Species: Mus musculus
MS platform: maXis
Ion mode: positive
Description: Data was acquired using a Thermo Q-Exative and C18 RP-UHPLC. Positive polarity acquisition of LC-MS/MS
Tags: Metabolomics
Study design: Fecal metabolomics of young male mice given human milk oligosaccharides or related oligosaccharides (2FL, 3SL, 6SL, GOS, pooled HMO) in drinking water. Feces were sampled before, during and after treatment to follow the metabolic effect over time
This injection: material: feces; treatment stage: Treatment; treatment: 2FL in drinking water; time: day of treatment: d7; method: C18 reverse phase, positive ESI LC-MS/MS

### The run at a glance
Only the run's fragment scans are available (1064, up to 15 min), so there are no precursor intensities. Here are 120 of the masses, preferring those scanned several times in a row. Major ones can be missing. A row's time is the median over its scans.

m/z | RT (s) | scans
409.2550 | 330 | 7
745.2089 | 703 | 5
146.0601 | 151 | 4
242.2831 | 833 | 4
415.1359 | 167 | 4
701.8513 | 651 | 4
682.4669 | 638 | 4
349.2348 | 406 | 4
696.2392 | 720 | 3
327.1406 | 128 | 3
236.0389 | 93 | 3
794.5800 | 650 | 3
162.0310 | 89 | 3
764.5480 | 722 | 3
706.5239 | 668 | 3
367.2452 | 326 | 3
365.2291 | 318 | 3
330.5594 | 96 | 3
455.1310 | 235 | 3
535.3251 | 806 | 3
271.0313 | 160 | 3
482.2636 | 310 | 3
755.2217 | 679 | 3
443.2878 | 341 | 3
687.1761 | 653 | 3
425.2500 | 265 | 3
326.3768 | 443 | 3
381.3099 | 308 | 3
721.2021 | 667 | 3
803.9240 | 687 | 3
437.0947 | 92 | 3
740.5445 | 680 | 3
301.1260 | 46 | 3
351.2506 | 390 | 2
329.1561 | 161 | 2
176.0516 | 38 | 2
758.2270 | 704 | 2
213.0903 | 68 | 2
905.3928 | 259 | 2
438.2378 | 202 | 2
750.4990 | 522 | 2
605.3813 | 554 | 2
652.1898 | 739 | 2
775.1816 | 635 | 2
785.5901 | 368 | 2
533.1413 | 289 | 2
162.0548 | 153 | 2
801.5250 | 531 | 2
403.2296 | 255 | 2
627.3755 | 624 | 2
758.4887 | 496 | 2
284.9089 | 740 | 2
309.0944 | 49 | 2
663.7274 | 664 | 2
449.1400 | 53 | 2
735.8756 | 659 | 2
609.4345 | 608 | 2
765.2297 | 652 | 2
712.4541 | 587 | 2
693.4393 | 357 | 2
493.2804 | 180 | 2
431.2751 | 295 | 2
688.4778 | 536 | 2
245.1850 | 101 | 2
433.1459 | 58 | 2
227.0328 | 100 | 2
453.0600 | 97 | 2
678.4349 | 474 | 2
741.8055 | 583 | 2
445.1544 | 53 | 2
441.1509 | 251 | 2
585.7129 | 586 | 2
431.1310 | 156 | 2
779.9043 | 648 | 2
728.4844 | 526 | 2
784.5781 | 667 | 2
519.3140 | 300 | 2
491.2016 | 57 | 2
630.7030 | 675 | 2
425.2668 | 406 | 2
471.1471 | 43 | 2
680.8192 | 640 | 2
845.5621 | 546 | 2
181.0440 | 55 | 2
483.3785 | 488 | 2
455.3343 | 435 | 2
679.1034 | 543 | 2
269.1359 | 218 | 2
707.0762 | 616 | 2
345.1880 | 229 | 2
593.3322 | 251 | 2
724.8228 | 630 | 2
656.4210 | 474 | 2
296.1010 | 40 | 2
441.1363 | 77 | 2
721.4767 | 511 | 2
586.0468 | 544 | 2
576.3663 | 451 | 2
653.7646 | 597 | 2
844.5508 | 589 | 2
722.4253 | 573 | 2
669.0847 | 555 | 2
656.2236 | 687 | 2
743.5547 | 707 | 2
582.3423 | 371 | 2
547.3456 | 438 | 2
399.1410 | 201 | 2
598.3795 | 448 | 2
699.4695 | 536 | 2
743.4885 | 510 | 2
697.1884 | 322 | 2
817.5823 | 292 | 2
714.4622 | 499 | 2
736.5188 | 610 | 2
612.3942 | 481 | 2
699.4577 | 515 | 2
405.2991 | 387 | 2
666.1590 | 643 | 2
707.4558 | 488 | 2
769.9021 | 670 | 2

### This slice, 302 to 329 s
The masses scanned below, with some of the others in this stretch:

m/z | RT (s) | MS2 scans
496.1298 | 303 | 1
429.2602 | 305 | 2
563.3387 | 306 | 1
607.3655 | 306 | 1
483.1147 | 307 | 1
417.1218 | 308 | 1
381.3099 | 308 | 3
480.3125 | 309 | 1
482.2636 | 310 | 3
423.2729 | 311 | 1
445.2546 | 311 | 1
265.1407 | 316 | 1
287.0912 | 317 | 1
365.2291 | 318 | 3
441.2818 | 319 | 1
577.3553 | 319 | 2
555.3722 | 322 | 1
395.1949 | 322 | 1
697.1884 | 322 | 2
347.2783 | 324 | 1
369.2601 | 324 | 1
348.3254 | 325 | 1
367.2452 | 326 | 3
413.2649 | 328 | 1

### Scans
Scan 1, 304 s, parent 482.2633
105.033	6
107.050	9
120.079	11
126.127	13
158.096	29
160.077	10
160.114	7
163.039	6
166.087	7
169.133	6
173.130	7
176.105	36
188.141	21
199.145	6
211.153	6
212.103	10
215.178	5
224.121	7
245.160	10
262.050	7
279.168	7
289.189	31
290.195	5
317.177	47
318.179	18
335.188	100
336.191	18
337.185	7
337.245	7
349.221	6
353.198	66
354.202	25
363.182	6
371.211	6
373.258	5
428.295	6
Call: By mass alone: 158.096 C11H12N+, 126.127 C8H16N+, 107.050 C7H7O+.

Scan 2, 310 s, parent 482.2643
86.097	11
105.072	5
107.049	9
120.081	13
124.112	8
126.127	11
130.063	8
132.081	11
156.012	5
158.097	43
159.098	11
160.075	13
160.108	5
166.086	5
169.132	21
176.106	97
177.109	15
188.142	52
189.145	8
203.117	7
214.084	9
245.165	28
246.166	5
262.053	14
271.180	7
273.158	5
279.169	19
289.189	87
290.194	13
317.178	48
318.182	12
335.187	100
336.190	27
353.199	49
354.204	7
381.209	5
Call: By mass alone: 160.108 C6H14N3O2+, 158.097 C11H12N+, 132.081 C9H10N+, 124.112 C8H14N+, 120.081 C8H10N+, 107.049 C7H7O+, 86.097 C5H12N+.

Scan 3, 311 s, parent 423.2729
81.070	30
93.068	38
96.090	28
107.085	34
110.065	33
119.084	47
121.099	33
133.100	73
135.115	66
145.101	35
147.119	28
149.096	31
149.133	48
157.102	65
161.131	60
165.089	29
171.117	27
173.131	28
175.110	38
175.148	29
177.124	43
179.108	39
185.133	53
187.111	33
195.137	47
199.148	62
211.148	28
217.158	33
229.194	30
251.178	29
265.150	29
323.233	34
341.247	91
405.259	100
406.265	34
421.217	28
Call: Ion formula probably C24H39O6+.

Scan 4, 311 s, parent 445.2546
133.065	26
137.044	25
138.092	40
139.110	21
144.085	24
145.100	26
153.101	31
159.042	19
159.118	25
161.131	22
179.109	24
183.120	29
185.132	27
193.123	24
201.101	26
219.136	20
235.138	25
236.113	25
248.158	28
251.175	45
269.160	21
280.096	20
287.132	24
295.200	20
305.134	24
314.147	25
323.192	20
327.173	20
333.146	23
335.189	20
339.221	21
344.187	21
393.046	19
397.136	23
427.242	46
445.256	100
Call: Ion formula probably C24H38NaO6+. A better scan would help confirm this.

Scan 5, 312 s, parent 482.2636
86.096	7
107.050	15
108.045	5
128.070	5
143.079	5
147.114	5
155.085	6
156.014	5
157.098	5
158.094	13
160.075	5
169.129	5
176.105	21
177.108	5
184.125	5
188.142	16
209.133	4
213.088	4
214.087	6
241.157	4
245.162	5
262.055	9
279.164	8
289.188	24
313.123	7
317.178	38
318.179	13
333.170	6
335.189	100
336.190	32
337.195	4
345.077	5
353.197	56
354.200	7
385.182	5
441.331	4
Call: By mass alone: 155.085 C12H11+, 107.050 C7H7O+, 86.096 C5H12N+.

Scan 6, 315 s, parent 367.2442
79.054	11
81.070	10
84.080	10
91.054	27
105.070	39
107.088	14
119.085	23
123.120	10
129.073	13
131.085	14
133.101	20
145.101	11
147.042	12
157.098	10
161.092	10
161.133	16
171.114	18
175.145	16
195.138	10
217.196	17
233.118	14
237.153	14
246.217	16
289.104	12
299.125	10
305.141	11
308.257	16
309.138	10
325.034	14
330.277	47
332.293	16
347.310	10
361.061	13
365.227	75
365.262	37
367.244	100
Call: By mass alone: 161.133 C12H17+, 145.101 C11H13+, 133.101 C10H13+, 131.085 C10H11+, 119.085 C9H11+, 105.070 C8H9+, 91.054 C7H7+, 81.070 C6H9+, 79.054 C6H7+. Possible markers: 91.054 (benzyl or tropylium).

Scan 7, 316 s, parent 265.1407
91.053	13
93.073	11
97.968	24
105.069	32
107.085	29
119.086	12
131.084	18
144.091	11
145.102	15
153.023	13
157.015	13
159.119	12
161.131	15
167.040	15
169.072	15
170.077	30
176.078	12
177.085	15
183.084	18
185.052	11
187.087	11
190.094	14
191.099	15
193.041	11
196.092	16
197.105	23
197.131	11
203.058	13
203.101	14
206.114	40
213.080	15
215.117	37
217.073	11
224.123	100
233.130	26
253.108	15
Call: By mass alone: 107.085 C8H11+.

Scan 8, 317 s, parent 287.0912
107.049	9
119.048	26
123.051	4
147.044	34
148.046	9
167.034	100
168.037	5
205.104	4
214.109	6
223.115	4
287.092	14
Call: C16H15O5+; most likely C16H14O5 as [M+H]+. No structure assigned. A better scan would help confirm this.
Peaks: 107.049 C7H7O+ (loss of C9H8O4) | 119.048 C8H7O+ (loss of C8H8O4) | 147.044 C9H7O2+ (loss of C7H8O3) | 167.034 C8H7O4+ (loss of C8H8O) | 287.092 C16H15O5+ (precursor)
Ranked candidates for C16H14O5 [M+H]+: Sakuranetin, COc1cc(O)c2c(c1)OC(c1ccc(O)cc1)CC2=O (0.09) | Poriol, Cc1c(O)cc2c(c1O)C(=O)CC(c1ccc(O)cc1)O2 (0.05) | not listed (0.86)

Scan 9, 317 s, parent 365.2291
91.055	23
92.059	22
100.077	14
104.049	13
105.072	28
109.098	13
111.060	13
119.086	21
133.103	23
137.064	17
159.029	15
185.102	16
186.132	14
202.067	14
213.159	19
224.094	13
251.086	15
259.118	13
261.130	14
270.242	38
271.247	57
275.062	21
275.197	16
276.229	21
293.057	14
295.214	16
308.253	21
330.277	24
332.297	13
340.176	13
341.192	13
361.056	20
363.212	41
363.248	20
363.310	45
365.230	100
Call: By mass alone: 119.086 C9H11+, 104.049 C7H6N+.

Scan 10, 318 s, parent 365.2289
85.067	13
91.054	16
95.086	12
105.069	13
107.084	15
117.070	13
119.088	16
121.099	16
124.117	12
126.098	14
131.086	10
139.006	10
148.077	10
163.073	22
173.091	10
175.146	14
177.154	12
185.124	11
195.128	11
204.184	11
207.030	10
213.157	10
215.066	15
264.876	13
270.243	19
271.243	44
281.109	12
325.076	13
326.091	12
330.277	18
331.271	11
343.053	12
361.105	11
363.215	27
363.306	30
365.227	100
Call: By mass alone: 131.086 C10H11+, 117.070 C9H9+, 95.086 C7H11+, 91.054 C7H7+. Possible markers: 91.054 (benzyl or tropylium).

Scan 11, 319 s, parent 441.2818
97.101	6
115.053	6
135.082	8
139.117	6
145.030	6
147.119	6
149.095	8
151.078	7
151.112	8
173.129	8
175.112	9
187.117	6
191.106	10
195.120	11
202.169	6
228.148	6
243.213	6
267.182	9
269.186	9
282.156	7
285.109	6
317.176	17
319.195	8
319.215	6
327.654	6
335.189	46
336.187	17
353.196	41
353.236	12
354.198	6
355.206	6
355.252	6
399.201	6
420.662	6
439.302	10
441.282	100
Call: By mass alone: 151.112 C10H15O+, 97.101 C7H13+.

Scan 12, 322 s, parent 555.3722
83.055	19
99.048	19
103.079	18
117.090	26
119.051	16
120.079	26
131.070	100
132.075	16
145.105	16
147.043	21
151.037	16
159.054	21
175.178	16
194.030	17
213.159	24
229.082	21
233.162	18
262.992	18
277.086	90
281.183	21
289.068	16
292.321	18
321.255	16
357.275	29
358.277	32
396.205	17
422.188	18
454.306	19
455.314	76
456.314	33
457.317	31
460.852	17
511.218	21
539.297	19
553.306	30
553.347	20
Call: By mass alone: 131.070 C6H11O3+.

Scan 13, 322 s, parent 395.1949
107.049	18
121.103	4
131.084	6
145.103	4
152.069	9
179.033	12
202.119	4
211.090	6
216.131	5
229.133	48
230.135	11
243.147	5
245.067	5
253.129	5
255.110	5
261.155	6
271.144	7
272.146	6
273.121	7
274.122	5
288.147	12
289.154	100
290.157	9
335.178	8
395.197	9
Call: C23H27N2O4+; most likely C23H26N2O4 as [M+H]+. No structure assigned.
Peaks: 107.049 C7H7O+ | 179.033 C9H7O4+ | 229.133 C14H17N2O+ (loss of C9H10O3) | 271.144 C16H19N2O2+ (loss of C7H8O2) | 274.122 C19H16NO+ (loss of C4H11NO3) | 288.147 C16H20N2O3+• | 289.154 C16H21N2O3+ (loss of C7H6O) | 395.197 C23H27N2O4+ (precursor)

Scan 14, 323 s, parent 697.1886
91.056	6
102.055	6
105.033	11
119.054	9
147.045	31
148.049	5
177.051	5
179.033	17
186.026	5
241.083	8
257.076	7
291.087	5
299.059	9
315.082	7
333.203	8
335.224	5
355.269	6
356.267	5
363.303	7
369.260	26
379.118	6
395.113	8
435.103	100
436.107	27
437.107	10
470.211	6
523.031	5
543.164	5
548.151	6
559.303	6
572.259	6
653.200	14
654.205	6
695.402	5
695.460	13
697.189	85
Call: Precursor loses CO2 to 653.200. By mass alone: 102.055 C4H8NO2+.

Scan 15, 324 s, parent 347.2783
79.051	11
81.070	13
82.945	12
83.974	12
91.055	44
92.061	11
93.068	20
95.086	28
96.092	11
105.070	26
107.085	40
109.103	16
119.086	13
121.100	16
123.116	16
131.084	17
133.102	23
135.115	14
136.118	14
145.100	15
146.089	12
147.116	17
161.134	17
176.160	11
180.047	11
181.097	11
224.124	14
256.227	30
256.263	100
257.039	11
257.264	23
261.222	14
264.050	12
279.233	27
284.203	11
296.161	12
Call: Ion formula C19H39O5+; adduct and structure open. A better scan would help confirm this.

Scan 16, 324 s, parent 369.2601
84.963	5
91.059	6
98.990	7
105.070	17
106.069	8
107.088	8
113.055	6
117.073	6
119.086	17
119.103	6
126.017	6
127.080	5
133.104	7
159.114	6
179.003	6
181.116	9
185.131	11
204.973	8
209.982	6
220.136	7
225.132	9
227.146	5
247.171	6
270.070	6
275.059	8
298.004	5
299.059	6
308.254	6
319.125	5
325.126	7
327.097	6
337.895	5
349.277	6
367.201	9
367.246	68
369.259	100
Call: Ion formula C19H38NaO5+; adduct and structure open. This ion alone may not settle the call.

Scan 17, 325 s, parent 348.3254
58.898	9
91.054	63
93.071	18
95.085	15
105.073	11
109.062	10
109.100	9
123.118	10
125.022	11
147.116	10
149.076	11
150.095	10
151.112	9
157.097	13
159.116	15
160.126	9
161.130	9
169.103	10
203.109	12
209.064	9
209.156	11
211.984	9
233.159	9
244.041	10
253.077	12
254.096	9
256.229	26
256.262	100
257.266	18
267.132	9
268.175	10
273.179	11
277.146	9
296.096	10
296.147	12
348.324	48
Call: Ion formula probably C23H42NO+. A better scan would help confirm this.

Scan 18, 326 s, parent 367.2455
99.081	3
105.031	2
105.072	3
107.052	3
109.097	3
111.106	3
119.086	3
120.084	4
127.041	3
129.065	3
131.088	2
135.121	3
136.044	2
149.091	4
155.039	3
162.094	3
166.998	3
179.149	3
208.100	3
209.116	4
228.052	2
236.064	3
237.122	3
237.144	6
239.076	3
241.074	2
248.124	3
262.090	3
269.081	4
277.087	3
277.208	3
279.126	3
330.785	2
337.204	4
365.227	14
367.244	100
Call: By mass alone: 129.065 C5H9N2O2+, 119.086 C9H11+, 99.081 C6H11O+.

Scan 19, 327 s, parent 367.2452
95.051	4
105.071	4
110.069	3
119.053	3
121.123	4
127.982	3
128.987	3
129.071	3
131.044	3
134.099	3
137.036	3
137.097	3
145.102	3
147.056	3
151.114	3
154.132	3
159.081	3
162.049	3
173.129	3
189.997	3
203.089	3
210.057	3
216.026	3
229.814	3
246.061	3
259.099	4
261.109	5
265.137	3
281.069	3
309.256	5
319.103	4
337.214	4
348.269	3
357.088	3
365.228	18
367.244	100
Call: By mass alone: 173.129 C8H17N2O2+, 137.097 C9H13O+, 129.071 C10H9+, 105.071 C8H9+.

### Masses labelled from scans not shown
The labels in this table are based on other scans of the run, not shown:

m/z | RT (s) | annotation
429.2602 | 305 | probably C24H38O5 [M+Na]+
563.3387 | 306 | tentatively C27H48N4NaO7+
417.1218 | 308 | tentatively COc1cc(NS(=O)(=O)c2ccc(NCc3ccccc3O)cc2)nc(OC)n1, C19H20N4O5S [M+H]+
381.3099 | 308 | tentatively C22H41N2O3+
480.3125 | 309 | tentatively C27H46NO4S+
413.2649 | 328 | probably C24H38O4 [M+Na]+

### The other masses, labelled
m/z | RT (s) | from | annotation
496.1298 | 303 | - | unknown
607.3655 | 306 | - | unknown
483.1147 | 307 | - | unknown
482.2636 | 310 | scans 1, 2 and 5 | unknown
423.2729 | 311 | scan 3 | tentatively C24H39O6+
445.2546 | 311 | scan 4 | tentatively C24H38NaO6+
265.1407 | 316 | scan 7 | unknown
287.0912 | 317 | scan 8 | probably C16H14O5 [M+H]+
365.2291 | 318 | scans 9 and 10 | unknown
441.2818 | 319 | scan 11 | unknown
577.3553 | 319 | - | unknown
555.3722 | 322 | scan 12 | unknown
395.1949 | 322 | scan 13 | probably C23H26N2O4 [M+H]+
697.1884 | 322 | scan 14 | unknown
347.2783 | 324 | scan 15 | probably C19H39O5+
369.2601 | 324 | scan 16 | probably C19H38NaO5+
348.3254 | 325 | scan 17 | tentatively C23H42NO+
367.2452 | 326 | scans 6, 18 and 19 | unknown